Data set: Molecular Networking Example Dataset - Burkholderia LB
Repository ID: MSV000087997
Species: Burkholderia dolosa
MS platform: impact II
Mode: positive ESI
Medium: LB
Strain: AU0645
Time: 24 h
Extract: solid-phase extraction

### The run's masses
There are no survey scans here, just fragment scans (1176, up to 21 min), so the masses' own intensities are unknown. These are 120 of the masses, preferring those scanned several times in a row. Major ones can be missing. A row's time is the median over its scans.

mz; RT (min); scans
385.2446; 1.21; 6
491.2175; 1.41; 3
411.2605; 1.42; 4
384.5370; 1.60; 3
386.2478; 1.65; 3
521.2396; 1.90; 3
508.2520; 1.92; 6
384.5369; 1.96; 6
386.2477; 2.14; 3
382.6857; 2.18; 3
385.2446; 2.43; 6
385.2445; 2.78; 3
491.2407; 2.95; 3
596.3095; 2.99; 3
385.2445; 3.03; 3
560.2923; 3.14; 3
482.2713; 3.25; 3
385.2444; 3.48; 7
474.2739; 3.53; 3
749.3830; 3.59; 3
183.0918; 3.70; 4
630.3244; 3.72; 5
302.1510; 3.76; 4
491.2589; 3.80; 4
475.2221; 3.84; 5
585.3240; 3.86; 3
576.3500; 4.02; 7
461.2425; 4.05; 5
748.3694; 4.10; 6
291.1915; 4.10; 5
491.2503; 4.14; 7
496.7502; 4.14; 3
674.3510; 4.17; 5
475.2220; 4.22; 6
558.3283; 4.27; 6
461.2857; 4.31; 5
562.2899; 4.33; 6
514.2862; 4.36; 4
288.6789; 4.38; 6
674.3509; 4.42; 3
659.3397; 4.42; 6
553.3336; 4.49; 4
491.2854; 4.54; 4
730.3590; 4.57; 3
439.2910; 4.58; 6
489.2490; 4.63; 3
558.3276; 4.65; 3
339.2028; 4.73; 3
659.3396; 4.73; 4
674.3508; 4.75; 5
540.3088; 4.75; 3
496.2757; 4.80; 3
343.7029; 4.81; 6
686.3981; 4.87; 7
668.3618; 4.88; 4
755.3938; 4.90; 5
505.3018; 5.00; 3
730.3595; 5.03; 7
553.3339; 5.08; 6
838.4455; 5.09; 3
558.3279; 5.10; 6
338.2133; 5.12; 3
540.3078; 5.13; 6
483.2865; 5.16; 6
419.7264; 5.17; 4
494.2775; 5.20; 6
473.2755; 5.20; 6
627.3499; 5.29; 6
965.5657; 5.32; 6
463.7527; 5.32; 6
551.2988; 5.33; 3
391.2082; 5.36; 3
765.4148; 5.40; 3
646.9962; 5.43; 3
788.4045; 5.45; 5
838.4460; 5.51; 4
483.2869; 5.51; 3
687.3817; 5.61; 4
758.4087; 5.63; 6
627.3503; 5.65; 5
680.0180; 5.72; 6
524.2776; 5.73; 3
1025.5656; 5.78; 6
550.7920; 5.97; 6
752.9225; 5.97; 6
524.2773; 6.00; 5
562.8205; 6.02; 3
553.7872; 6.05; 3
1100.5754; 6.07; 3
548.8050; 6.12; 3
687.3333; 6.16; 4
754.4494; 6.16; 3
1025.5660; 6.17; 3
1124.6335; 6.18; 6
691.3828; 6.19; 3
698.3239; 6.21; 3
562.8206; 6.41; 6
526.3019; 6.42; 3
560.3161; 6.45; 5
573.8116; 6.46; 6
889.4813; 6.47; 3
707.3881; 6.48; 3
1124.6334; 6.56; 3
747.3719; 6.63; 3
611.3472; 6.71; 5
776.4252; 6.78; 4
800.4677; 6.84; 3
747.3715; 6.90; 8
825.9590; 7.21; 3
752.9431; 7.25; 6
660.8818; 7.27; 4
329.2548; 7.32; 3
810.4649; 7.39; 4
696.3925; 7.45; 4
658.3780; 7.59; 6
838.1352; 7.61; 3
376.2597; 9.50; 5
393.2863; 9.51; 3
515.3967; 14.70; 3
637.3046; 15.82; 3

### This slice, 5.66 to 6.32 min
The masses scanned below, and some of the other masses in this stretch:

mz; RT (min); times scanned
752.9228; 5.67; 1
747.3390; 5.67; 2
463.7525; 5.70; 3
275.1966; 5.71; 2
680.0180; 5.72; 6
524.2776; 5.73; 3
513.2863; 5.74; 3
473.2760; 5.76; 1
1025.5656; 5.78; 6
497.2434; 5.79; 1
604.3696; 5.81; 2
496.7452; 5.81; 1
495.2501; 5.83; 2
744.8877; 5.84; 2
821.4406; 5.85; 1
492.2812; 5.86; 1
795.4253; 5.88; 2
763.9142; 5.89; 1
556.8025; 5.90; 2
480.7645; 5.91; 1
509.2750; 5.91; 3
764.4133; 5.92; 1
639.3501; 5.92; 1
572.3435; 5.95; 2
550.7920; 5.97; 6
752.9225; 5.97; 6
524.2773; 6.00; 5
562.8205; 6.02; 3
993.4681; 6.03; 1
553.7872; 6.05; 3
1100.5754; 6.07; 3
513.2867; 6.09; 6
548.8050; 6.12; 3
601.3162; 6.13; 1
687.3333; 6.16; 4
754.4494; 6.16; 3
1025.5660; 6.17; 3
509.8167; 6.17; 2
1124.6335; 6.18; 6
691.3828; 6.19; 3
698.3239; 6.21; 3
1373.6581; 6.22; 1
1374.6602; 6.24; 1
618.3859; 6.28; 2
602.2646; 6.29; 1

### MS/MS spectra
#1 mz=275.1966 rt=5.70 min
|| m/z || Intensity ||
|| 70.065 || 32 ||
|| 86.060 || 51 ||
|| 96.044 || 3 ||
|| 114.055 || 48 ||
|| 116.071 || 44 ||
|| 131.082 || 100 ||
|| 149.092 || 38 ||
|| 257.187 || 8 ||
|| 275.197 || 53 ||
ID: Likely formula C13H26N2O4 ([M+H]+, ion C13H27N2O4+). Estimated probability 0.99.
Peaks: 275.197 C13H27N2O4+ (precursor); 257.187 C13H25N2O3+ (H2O lost); 149.092 C5H13N2O3+; 131.082 C5H11N2O2+; 116.071 C5H10NO2+; 114.055 C5H8NO2+; 86.060 C4H8NO+; 70.065 C4H8N+
Ranked candidates for C13H26N2O4 [M+H]+: CCCCCCCC(=O)N(O)CCCC(N)C(=O)O (in silico) 0.13; other 0.87

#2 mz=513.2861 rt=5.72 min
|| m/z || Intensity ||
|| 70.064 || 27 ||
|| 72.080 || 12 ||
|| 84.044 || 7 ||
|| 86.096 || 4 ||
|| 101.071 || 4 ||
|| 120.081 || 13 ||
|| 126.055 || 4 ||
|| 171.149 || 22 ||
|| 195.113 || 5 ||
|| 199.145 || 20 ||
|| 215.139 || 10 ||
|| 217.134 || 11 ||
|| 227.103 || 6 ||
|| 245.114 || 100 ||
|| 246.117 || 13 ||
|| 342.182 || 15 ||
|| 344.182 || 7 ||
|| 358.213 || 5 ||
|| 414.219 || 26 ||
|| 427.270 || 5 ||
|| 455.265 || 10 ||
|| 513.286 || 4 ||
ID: Ion formula probably C26H37N6O5+. The call may need more than this one scan. Estimated probability 0.55.
Peaks: 513.286 C26H37N6O5+ (precursor); 455.265 C25H35N4O4+ (CH2N2O lost); 344.182 C20H26NO4+; 217.134 C13H17N2O+; 215.139 C10H19N2O3+; 199.145 C10H19N2O2+; 195.113 C10H15N2O2+; 171.149 C9H19N2O+; 126.055 C6H8NO2+; 120.081 C8H10N+; 101.071 C4H9N2O+; 86.096 C5H12N+; 84.044 C4H6NO+; 72.080 C4H10N+; 70.064 C4H8N+
Ranked candidates for C26H36N6O5 [M+H]+: Angiotensin I/II (5-8), CCC(C)C(N)C(=O)NC(Cc1cnc[nH]1)C(=O)N1CCCC1C(=O)NC(Cc1ccccc1)C(=O)O 0.24; other 0.76

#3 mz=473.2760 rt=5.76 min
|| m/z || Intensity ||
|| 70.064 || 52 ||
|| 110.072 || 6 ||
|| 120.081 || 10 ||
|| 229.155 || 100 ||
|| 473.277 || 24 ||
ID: Ion formula C25H37N4O5+; adduct and structure open. Estimated probability 0.91. Class: Polypeptides. This scan alone may not settle the call.
Peaks: 473.277 C25H37N4O5+ (precursor); 229.155 C11H21N2O3+; 120.081 C8H10N+; 110.072 C5H8N3+; 70.064 C4H8N+

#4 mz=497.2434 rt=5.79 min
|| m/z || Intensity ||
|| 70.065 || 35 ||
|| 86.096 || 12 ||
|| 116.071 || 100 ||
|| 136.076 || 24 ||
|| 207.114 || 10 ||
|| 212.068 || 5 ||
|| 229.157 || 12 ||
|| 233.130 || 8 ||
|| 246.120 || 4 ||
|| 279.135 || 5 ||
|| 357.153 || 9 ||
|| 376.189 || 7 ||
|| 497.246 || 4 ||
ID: Small ions: 116.071 C5H10NO2+, 86.096 C5H12N+, 70.065 C4H8N+. Formula: undetermined. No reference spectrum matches.

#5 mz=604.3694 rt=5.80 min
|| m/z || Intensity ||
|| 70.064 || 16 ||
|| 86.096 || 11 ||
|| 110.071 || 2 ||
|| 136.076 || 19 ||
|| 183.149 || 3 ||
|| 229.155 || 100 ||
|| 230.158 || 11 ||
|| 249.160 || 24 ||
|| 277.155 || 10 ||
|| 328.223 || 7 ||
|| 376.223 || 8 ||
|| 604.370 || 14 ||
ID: Likely formula C31H49N5O7 ([M+H]+, ion C31H50N5O7+). Estimated probability 0.79.
Peaks: 604.370 C31H50N5O7+ (precursor); 376.223 C20H30N3O4+; 328.223 C16H30N3O4+; 277.155 C15H21N2O3+; 249.160 C14H21N2O2+; 229.155 C11H21N2O3+; 136.076 C8H10NO+; 86.096 C5H12N+; 70.064 C4H8N+

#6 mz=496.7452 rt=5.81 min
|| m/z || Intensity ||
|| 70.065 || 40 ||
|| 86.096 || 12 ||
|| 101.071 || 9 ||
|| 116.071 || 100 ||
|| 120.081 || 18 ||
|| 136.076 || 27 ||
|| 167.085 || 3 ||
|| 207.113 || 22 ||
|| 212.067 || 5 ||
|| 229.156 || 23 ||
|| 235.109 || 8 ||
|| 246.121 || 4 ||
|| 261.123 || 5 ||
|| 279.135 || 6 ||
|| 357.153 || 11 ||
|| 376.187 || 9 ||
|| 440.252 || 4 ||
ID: Small ions: 116.071 C5H10NO2+, 101.071 C4H9N2O+, 86.096 C5H12N+, 70.065 C4H8N+. Formula: undetermined. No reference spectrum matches.

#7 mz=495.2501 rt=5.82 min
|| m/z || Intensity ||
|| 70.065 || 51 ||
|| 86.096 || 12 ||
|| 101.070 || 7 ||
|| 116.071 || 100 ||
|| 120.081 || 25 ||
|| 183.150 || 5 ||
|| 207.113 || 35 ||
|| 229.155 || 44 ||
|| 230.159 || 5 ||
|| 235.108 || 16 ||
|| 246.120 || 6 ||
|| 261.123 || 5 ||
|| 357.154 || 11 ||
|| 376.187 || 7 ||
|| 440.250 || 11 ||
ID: Small ions: 120.081 C8H10N+, 116.071 C5H10NO2+, 101.070 C4H9N2O+, 86.096 C5H12N+, 70.065 C4H8N+. Formula: undetermined. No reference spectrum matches.

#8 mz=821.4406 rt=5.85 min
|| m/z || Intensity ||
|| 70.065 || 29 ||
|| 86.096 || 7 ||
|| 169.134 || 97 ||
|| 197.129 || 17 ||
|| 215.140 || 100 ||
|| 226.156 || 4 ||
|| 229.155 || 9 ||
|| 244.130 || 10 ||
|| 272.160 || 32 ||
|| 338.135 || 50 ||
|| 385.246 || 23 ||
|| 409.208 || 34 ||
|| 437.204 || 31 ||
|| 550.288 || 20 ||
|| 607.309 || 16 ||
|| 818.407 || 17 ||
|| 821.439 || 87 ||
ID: Likely formula C38H60N8O12 ([M+H]+, ion C38H61N8O12+). Estimated probability 0.93.
Peaks: 821.439 C38H61N8O12+ (precursor); 229.155 C11H21N2O3+; 215.140 C10H19N2O3+; 197.129 C10H17N2O2+; 169.134 C9H17N2O+; 86.096 C5H12N+; 70.065 C4H8N+
Ranked candidates for C38H60N8O12 [M+H]+: CC(C)CC(NC(=O)C(NC(=O)C1CCCN1C(=O)C(CCC(=O)O)NC(=O)C1CCC(=O)N1)C(C)C)C(=O)NCC(=O)N1CCCC1C(=O)NC(C(=O)O)C(C)C (in silico) 0.19; other 0.81

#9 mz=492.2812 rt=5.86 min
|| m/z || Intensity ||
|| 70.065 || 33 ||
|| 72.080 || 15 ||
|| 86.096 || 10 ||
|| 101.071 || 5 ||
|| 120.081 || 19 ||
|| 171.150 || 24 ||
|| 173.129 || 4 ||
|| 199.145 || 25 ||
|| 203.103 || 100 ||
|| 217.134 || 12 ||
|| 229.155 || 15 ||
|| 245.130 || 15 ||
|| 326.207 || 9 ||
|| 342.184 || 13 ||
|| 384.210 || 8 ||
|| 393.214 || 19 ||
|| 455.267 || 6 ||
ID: Small ions: 120.081 C8H10N+, 101.071 C4H9N2O+, 86.096 C5H12N+, 72.080 C4H10N+, 70.065 C4H8N+. Formula: undetermined. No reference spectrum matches.

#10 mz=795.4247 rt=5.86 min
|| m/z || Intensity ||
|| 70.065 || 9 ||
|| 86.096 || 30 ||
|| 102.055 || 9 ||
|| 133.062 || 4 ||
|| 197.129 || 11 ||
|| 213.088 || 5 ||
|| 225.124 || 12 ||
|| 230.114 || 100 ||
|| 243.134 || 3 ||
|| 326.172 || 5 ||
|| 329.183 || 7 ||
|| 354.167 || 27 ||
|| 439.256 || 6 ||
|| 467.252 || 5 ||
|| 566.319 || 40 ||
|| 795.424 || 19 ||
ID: Likely formula C36H58N8O12 ([M+H]+, ion C36H59N8O12+). Estimated probability 0.87.
Peaks: 795.424 C36H59N8O12+ (precursor); 225.124 C11H17N2O3+; 197.129 C10H17N2O2+; 102.055 C4H8NO2+; 86.096 C5H12N+; 70.065 C4H8N+

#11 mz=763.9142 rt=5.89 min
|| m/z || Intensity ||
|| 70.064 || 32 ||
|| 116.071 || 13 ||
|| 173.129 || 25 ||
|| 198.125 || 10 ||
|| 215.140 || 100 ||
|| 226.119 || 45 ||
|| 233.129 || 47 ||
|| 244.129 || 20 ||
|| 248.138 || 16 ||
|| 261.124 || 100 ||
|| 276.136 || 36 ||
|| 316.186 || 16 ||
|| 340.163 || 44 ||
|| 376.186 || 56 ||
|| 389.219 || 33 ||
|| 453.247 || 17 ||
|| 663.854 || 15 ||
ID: Small ions: 116.071 C5H10NO2+, 70.064 C4H8N+. Formula: undetermined. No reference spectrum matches.

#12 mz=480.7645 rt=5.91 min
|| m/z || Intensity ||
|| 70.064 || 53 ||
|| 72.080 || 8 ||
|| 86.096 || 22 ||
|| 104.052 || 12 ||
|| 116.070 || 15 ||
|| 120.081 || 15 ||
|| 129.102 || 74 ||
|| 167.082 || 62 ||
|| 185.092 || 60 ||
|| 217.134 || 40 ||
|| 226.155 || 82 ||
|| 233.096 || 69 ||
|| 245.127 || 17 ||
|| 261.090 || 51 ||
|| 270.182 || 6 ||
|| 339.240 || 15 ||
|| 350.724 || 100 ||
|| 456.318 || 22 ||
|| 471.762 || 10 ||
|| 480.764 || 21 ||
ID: Small ions: 116.070 C5H10NO2+, 86.096 C5H12N+, 72.080 C4H10N+, 70.064 C4H8N+. Formula: undetermined. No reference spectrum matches.

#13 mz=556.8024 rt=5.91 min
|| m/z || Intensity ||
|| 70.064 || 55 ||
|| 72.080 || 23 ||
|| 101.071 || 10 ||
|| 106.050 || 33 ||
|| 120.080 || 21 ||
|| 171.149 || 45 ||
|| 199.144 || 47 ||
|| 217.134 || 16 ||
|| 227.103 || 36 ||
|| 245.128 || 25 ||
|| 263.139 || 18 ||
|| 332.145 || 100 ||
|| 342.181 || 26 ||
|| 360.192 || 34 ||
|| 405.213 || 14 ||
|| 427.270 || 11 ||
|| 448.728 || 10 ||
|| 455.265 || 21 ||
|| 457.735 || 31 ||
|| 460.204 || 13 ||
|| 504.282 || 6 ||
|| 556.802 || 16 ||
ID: Small ions: 101.071 C4H9N2O+, 72.080 C4H10N+, 70.064 C4H8N+. Formula: undetermined. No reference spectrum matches.

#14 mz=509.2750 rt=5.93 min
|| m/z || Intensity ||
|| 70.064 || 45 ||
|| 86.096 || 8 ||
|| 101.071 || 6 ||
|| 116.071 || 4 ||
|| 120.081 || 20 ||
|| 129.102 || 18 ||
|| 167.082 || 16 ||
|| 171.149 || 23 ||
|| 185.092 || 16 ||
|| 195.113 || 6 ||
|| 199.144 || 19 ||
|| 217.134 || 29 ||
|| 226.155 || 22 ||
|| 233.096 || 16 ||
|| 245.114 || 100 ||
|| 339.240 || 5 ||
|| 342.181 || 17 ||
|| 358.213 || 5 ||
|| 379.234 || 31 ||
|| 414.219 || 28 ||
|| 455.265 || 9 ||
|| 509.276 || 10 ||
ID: Small ions: 101.071 C4H9N2O+, 86.096 C5H12N+, 70.064 C4H8N+. Formula: undetermined. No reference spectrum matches.

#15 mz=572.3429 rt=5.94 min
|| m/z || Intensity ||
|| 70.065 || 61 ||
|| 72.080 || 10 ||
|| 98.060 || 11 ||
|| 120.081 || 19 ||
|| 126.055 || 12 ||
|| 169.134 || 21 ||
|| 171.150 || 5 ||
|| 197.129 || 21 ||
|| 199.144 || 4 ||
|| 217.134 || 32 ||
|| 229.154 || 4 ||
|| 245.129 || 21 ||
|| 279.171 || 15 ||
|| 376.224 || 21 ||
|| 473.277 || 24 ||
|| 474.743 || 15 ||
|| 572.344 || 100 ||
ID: Tentatively CC(C)CC(NC(=O)C(Cc1ccccc1)NC(=O)C1CCCN1C(=O)C1CCCN1C(=O)C(N)C(C)C)C(=O)O or a related isomer (C30H45N5O6, [M+H]+). Estimated probability 0.60.
Peaks: 572.344 C30H46N5O6+ (precursor); 473.277 C25H37N4O5+ (C5H9NO lost); 279.171 C15H23N2O3+; 245.129 C14H17N2O2+; 229.154 C11H21N2O3+; 217.134 C13H17N2O+; 199.144 C10H19N2O2+; 197.129 C10H17N2O2+; 171.150 C9H19N2O+; 169.134 C9H17N2O+; 126.055 C6H8NO2+; 120.081 C8H10N+; 98.060 C5H8NO+; 72.080 C4H10N+; 70.065 C4H8N+

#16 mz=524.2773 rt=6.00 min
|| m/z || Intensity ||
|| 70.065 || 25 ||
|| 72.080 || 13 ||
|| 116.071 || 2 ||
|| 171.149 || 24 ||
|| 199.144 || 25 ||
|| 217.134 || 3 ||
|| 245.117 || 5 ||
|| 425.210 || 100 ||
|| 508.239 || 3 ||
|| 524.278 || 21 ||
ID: Small ions: 72.080 C4H10N+, 70.065 C4H8N+. Formula: undetermined. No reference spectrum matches.

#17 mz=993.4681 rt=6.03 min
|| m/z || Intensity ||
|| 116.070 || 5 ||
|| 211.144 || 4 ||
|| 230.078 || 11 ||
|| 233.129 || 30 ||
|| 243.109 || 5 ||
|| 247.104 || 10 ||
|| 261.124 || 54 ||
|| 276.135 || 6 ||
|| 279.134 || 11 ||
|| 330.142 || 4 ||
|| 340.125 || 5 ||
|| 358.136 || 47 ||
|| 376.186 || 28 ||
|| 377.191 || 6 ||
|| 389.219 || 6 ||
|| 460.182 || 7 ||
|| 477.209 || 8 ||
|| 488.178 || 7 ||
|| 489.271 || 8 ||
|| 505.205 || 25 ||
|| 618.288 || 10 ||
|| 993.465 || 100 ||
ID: Likely formula C47H64N10O14 ([M+H]+, ion C47H65N10O14+). Estimated probability 0.71.
Peaks: 993.465 C47H65N10O14+ (precursor); 261.124 C14H17N2O3+; 233.129 C13H17N2O2+; 211.144 C11H19N2O2+; 116.070 C5H10NO2+

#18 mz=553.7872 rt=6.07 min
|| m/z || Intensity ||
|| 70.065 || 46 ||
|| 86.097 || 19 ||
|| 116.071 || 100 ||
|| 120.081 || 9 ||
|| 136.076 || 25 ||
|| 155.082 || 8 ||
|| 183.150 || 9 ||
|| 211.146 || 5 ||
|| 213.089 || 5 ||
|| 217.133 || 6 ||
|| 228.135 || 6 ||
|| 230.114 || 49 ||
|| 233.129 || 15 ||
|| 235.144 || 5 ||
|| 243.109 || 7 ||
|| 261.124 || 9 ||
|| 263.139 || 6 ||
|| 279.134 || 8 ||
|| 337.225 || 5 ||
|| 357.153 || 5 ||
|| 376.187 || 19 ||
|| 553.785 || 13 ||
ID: Small ions: 116.071 C5H10NO2+, 86.097 C5H12N+, 70.065 C4H8N+. Formula: undetermined. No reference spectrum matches.

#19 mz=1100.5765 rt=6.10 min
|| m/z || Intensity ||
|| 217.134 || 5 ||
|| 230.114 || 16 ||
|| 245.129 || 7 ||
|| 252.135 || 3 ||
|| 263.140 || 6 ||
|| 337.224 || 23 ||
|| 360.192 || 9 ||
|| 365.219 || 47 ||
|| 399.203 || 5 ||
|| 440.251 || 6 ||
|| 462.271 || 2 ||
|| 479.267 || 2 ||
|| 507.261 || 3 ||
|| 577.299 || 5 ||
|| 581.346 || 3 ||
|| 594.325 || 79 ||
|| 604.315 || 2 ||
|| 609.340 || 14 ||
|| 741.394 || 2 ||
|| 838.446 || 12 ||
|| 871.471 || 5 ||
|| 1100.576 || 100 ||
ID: Ion formula C55H78N11O13+; adduct and structure open. Estimated probability 0.98.
Peaks: 1100.576 C55H78N11O13+ (precursor); 263.140 C14H19N2O3+; 217.134 C13H17N2O+

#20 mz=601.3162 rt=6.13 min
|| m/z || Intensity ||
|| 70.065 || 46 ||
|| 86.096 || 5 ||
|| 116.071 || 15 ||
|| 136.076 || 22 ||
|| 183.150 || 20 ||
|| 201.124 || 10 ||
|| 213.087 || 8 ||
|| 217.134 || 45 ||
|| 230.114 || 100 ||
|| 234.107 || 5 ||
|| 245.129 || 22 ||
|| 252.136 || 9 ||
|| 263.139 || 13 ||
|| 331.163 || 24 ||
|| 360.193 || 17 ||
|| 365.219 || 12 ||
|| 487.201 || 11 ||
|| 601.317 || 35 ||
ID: Small ions: 116.071 C5H10NO2+, 70.065 C4H8N+. Formula: undetermined. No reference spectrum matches.

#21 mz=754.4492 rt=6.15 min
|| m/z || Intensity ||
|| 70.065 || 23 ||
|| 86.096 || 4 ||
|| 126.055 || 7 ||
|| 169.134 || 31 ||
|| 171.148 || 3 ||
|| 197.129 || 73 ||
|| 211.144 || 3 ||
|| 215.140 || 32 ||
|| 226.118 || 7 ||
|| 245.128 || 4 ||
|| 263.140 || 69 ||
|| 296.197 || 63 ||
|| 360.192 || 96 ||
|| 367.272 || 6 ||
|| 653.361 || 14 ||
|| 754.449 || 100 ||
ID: Likely formula C39H59N7O8 ([M+H]+, ion C39H60N7O8+). Estimated probability 0.90. Class: Polypeptides.
Peaks: 754.449 C39H60N7O8+ (precursor); 653.361 C34H49N6O7+; 296.197 C15H26N3O3+; 263.140 C14H19N2O3+; 226.118 C10H16N3O3+; 215.140 C10H19N2O3+; 197.129 C10H17N2O2+; 169.134 C9H17N2O+; 126.055 C6H8NO2+; 86.096 C5H12N+; 70.065 C4H8N+
Ranked candidates for C39H59N7O8 [M+H]+: CC(C)C(N)C(=O)N1CCCC1C(=O)NC(C(=O)NC(C(=O)N1CCCC1C(=O)N1CCCC1C(=O)NC(Cc1ccccc1)C(=O)O)C(C)C)C(C)C (in silico) 0.12; other 0.88

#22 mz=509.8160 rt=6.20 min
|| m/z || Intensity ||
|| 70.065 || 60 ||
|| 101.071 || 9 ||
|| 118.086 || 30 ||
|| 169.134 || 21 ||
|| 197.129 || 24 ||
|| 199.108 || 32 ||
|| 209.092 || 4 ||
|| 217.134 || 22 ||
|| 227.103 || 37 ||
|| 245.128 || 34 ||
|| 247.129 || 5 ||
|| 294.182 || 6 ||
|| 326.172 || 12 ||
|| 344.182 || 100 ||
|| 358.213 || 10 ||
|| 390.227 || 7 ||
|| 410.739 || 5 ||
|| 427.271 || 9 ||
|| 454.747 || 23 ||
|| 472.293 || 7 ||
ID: Small ions: 118.086 C5H12NO2+, 101.071 C4H9N2O+, 70.065 C4H8N+. Formula: undetermined. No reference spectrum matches.

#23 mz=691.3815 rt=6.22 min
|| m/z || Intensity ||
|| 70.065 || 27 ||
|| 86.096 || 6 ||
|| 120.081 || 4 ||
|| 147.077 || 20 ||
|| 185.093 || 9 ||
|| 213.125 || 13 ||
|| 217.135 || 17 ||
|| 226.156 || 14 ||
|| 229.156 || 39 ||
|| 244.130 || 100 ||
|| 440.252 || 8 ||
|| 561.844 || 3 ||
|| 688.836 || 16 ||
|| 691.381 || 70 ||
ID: Small ions: 86.096 C5H12N+, 70.065 C4H8N+. Formula: undetermined. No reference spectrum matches.

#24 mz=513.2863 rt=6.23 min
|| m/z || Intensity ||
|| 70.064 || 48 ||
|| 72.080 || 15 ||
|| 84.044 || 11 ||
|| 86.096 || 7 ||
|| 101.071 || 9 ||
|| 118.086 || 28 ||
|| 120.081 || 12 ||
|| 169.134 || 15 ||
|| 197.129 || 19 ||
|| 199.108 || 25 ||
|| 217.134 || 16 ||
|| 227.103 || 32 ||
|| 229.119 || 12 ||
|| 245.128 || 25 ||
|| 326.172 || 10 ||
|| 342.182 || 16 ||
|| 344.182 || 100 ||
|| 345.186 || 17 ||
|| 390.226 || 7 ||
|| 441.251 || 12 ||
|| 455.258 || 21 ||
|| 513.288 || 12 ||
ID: Small ions: 120.081 C8H10N+, 118.086 C5H12NO2+, 101.071 C4H9N2O+, 86.096 C5H12N+, 72.080 C4H10N+, 70.064 C4H8N+. Formula: undetermined. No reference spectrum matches.

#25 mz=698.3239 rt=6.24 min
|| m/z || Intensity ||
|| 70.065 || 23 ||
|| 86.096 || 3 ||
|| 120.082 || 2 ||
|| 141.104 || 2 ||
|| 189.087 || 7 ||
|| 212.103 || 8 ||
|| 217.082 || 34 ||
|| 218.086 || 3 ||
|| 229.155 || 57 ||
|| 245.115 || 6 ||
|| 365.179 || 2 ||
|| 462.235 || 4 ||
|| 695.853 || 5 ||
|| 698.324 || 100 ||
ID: Small ions: 86.096 C5H12N+, 70.065 C4H8N+. Formula: undetermined. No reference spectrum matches.

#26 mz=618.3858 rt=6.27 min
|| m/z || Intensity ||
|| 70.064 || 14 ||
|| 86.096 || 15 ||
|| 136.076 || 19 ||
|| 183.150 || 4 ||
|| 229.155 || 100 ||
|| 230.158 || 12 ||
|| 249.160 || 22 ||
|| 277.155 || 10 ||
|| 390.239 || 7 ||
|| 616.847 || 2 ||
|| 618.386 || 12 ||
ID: Likely formula C32H51N5O7 ([M+H]+, ion C32H52N5O7+). Estimated probability 0.99.
Peaks: 618.386 C32H52N5O7+ (precursor); 277.155 C15H21N2O3+; 249.160 C14H21N2O2+; 229.155 C11H21N2O3+; 136.076 C8H10NO+; 86.096 C5H12N+; 70.064 C4H8N+

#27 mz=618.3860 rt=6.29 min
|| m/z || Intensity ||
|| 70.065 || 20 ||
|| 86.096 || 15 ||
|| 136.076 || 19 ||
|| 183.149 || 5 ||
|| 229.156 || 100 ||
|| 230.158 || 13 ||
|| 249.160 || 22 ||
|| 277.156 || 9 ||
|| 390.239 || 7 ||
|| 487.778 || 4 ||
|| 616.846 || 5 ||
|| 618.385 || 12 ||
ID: Likely formula C32H51N5O7 ([M+H]+, ion C32H52N5O7+). Estimated probability 0.99. Class: Polypeptides.
Peaks: 618.385 C32H52N5O7+ (precursor); 390.239 C21H32N3O4+; 277.156 C15H21N2O3+; 249.160 C14H21N2O2+; 229.156 C11H21N2O3+; 183.149 C10H19N2O+; 136.076 C8H10NO+; 86.096 C5H12N+; 70.065 C4H8N+

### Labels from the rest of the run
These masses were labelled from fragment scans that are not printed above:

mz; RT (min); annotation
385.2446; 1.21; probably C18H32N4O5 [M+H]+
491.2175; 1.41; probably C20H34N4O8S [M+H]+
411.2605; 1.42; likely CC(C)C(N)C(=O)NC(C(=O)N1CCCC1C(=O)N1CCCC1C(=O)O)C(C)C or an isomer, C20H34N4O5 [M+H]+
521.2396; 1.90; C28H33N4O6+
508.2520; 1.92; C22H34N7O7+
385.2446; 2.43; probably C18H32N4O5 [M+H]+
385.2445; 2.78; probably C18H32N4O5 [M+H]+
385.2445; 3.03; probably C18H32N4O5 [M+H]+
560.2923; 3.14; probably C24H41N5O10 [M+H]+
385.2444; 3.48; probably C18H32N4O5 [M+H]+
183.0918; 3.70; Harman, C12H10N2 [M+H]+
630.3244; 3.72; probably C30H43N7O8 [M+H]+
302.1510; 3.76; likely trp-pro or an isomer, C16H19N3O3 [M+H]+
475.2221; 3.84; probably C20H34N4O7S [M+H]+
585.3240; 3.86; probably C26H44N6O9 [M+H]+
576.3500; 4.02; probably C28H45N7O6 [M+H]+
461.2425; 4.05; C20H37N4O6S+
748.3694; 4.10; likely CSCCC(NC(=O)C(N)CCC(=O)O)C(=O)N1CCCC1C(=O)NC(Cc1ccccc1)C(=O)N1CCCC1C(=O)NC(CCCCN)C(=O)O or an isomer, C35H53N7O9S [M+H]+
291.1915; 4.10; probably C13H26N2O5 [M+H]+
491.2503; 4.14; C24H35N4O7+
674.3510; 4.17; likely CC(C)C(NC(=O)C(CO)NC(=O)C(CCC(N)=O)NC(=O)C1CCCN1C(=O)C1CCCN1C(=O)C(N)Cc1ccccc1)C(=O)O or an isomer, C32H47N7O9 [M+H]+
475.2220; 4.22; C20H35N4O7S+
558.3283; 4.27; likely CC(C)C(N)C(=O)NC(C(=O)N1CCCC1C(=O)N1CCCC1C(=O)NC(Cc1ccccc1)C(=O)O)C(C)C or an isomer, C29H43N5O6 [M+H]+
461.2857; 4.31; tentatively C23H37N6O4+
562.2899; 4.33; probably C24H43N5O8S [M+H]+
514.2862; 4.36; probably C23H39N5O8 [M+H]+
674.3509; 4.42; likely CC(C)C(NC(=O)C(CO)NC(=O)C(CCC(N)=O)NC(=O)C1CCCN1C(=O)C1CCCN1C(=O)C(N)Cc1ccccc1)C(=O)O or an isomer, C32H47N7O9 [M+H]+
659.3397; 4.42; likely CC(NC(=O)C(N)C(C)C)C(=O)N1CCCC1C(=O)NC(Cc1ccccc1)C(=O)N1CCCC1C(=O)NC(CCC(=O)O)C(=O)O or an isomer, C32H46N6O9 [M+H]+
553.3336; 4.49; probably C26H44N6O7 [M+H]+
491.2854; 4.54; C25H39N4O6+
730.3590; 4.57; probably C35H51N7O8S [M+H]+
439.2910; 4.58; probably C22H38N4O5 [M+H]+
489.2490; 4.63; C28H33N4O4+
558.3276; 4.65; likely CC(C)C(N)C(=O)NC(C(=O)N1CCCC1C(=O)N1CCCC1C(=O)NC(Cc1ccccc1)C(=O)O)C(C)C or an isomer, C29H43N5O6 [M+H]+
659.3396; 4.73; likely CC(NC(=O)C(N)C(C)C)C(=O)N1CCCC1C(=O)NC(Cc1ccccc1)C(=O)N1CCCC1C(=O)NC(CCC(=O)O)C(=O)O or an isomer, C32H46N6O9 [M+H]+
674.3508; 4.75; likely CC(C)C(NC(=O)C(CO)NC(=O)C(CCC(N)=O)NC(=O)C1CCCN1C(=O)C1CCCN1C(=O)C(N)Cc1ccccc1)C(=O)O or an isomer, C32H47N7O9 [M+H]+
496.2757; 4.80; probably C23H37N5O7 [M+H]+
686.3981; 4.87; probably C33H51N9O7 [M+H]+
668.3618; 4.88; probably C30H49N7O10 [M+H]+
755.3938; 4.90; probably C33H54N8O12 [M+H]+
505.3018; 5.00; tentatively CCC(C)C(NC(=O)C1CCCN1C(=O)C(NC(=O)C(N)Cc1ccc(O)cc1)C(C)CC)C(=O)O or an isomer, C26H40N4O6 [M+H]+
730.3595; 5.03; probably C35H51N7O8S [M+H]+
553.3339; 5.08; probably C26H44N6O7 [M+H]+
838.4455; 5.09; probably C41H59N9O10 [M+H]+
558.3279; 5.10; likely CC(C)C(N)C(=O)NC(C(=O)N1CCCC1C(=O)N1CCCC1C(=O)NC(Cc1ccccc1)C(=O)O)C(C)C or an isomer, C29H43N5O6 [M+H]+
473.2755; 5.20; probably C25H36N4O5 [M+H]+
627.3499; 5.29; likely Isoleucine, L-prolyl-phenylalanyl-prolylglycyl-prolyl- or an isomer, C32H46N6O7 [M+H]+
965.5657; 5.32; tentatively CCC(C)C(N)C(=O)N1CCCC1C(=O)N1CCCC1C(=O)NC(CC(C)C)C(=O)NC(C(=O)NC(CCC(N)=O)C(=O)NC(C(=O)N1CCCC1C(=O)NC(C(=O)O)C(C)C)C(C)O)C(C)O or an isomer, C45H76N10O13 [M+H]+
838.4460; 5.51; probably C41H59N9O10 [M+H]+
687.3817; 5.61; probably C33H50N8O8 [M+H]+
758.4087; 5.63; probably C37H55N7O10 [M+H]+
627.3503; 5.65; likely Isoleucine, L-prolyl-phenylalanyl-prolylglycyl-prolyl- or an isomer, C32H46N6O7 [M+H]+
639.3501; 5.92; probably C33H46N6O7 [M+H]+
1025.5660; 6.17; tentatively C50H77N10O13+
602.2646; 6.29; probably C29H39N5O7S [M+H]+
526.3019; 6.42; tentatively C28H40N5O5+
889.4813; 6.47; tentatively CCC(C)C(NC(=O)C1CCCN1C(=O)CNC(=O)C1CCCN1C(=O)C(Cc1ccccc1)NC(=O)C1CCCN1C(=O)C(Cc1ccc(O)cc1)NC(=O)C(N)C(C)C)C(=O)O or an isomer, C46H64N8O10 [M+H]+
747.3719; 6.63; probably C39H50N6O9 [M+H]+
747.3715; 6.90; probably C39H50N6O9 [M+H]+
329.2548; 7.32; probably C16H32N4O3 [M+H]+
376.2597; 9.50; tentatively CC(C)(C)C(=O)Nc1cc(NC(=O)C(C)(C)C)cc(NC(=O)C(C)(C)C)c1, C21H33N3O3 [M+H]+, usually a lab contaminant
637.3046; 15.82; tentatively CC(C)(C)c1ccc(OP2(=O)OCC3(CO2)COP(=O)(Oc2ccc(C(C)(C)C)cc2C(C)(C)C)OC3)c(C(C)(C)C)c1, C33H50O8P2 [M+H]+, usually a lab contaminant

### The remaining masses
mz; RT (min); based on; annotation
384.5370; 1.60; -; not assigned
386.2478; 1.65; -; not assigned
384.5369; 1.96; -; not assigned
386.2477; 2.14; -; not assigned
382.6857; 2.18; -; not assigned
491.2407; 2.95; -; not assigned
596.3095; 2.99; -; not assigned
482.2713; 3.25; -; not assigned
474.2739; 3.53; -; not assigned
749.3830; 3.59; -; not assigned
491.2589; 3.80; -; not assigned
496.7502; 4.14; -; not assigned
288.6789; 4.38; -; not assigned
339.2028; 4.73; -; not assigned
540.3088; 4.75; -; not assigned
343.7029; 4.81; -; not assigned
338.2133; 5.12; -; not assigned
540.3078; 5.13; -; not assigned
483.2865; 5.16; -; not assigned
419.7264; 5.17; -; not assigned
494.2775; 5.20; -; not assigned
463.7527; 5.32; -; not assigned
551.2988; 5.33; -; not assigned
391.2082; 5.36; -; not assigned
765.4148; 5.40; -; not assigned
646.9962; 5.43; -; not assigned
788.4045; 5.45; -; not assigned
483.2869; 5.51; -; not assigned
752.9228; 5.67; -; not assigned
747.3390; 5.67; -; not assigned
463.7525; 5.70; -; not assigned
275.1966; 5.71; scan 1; probably C13H26N2O4 [M+H]+
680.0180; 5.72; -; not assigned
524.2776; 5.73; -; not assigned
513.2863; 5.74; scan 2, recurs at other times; tentatively C26H37N6O5+ (perhaps background, or a peak's tail)
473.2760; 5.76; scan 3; probably C25H37N4O5+
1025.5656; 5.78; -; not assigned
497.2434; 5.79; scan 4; not assigned
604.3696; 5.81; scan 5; probably C31H49N5O7 [M+H]+
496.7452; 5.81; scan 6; not assigned
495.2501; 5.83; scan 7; not assigned
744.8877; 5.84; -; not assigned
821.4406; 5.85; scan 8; probably C38H60N8O12 [M+H]+
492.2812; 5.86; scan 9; not assigned
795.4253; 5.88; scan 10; probably C36H58N8O12 [M+H]+
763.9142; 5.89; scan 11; not assigned
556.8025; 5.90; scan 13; not assigned
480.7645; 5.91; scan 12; not assigned
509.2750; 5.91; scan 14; not assigned
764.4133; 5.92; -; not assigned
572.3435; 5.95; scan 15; tentatively CC(C)CC(NC(=O)C(Cc1ccccc1)NC(=O)C1CCCN1C(=O)C1CCCN1C(=O)C(N)C(C)C)C(=O)O or an isomer, C30H45N5O6 [M+H]+
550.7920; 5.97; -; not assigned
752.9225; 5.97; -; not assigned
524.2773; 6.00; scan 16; not assigned
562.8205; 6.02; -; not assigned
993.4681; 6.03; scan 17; probably C47H64N10O14 [M+H]+
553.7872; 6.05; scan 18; not assigned
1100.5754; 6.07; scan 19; C55H78N11O13+
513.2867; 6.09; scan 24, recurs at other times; not assigned (perhaps background, or a peak's tail)
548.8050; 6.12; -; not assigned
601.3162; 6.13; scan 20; not assigned
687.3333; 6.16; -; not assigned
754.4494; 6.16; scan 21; probably C39H59N7O8 [M+H]+
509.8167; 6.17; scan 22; not assigned
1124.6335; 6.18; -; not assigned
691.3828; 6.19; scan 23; not assigned
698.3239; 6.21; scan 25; not assigned
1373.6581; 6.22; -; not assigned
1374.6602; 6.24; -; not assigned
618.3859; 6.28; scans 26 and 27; probably C32H51N5O7 [M+H]+
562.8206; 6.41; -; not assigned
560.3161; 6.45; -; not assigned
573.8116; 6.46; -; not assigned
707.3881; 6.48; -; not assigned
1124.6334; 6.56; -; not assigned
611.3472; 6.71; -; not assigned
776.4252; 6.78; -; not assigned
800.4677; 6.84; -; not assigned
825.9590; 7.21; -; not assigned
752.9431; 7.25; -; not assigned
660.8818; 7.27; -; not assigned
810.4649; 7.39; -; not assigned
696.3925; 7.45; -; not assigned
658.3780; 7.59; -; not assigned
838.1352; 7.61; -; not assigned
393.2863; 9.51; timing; probably [M+NH4]+ of the molecule that gives 376.2597 (C21H33N3O3), usually a lab contaminant
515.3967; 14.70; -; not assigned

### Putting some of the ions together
- At 9.50 min, 2 masses probably come from one molecule, tentatively CC(C)(C)C(=O)Nc1cc(NC(=O)C(C)(C)C)cc(NC(=O)C(C)(C)C)c1 (C21H33N3O3), usually a lab contaminant: 376.2597 [M+H]+ and 393.2863 [M+NH4]+.